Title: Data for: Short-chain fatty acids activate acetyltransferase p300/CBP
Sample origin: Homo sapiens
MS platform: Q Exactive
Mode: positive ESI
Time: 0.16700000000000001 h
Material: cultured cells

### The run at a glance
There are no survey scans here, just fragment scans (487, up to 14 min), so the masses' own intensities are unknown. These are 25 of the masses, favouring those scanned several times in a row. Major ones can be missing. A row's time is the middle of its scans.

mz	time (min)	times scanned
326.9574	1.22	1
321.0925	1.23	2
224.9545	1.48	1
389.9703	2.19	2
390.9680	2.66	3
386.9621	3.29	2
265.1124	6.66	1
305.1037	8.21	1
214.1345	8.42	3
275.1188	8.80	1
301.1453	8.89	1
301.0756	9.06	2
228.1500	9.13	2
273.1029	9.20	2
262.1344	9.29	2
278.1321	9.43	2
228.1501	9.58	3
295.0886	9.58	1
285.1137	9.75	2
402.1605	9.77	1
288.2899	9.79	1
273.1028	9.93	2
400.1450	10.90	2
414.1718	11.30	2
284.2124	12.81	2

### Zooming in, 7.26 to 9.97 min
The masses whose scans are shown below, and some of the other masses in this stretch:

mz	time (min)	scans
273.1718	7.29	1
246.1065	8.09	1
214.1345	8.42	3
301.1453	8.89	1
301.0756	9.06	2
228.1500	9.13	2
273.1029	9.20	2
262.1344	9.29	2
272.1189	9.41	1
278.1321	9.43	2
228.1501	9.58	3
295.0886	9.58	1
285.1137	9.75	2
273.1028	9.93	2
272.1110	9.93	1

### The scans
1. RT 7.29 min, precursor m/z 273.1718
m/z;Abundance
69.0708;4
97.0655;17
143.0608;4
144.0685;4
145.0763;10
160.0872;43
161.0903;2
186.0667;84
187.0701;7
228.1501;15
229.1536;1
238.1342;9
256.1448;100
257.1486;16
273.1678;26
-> Tentative composition C15H21N4O+. (p = 0.51).
Annotated peaks: 256.1448 = C15H18N3O+ (loss of NH3) | 238.1342 = C15H16N3+ (loss of H2O + NH3) | 228.1501 = C14H18N3+ (loss of CH3NO) | 186.0667 = C10H8N3O+ (loss of C5H13N) | 160.0872 = C9H10N3+ | 145.0763 = C9H9N2+ | 143.0608 = C9H7N2+ | 97.0655 = C6H9O+

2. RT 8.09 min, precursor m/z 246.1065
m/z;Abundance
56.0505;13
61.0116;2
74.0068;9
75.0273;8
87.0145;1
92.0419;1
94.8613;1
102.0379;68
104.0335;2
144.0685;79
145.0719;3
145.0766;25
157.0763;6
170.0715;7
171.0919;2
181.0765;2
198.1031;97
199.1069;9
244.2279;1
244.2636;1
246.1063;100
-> C13H16N3S+; most likely C13H15N3S as [M+H]+. No structure assigned. (p = 0.99).
Candidates for C13H15N3S [M+H]+, with the chance of each: 0.22 CCC(=NNc1ccc2ccccc2n1)SC (in silico) | 0.78 other
Annotated peaks: 246.1063 = precursor | 198.1031 = C12H12N3+ (loss of CH4S) | 170.0715 = C10H8N3+ (loss of C3H8S) | 157.0763 = C10H9N2+ (loss of C3H7NS) | 145.0766 = C9H9N2+ | 144.0685 = C9H8N2+• | 102.0379 = C4H8NS+ | 75.0273 = C3H7S+ | 74.0068 = C2H4NS+ | 56.0505 = C3H6N+

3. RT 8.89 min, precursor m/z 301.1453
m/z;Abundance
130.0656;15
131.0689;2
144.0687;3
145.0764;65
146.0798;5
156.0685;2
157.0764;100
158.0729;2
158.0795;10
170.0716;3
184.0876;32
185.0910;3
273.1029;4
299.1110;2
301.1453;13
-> C19H17N4+; most likely C19H16N4 as [M+H]+. No structure assigned. (p = 0.73).
Annotated peaks: 301.1453 = precursor | 184.0876 = C11H10N3+ | 157.0764 = C10H9N2+ | 145.0764 = C9H9N2+ | 130.0656 = C9H8N+

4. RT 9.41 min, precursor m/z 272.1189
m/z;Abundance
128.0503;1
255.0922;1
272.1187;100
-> Composition C18H14N3+; not identified further. (p = 0.98).
Annotated peaks: 272.1187 = precursor | 255.0922 = C18H11N2+ (loss of NH3) | 128.0503 = C9H6N+

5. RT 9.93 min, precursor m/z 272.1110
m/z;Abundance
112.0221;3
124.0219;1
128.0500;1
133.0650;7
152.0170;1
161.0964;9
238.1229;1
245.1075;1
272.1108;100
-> C16H18NOS+; most likely C16H17NOS as [M+H]+. No structure assigned. (p = 0.73).
Candidates for C16H17NOS [M+H]+, with the chance of each: 0.23 1-(4-ethylphenyl)-2-pyridin-2-ylsulfanylpropan-1-one, CCc1ccc(C(=O)C(C)Sc2ccccn2)cc1 | 0.77 other
Annotated peaks: 272.1108 = precursor | 238.1229 = C16H16NO+ (loss of H2S) | 161.0964 = C11H13O+ | 152.0170 = C7H6NOS+ | 133.0650 = C9H9O+ | 128.0500 = C9H6N+ | 124.0219 = C6H6NS+ | 112.0221 = C5H6NS+

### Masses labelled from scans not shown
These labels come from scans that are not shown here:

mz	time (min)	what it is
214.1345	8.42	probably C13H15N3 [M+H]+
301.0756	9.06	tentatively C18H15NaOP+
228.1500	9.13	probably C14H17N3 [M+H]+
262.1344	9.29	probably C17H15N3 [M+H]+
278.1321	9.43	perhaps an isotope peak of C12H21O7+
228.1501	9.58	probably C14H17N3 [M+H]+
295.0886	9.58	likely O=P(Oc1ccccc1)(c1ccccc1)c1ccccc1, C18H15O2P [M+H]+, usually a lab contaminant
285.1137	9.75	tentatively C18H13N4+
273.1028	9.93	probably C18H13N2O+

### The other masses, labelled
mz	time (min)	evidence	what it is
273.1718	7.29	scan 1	tentatively C15H21N4O+
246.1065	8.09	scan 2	probably C13H15N3S [M+H]+
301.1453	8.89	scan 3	probably C19H16N4 [M+H]+
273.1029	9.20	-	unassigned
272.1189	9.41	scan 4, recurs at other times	C18H14N3+ (perhaps background, or a peak's tail)
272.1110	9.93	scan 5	probably C16H17NOS [M+H]+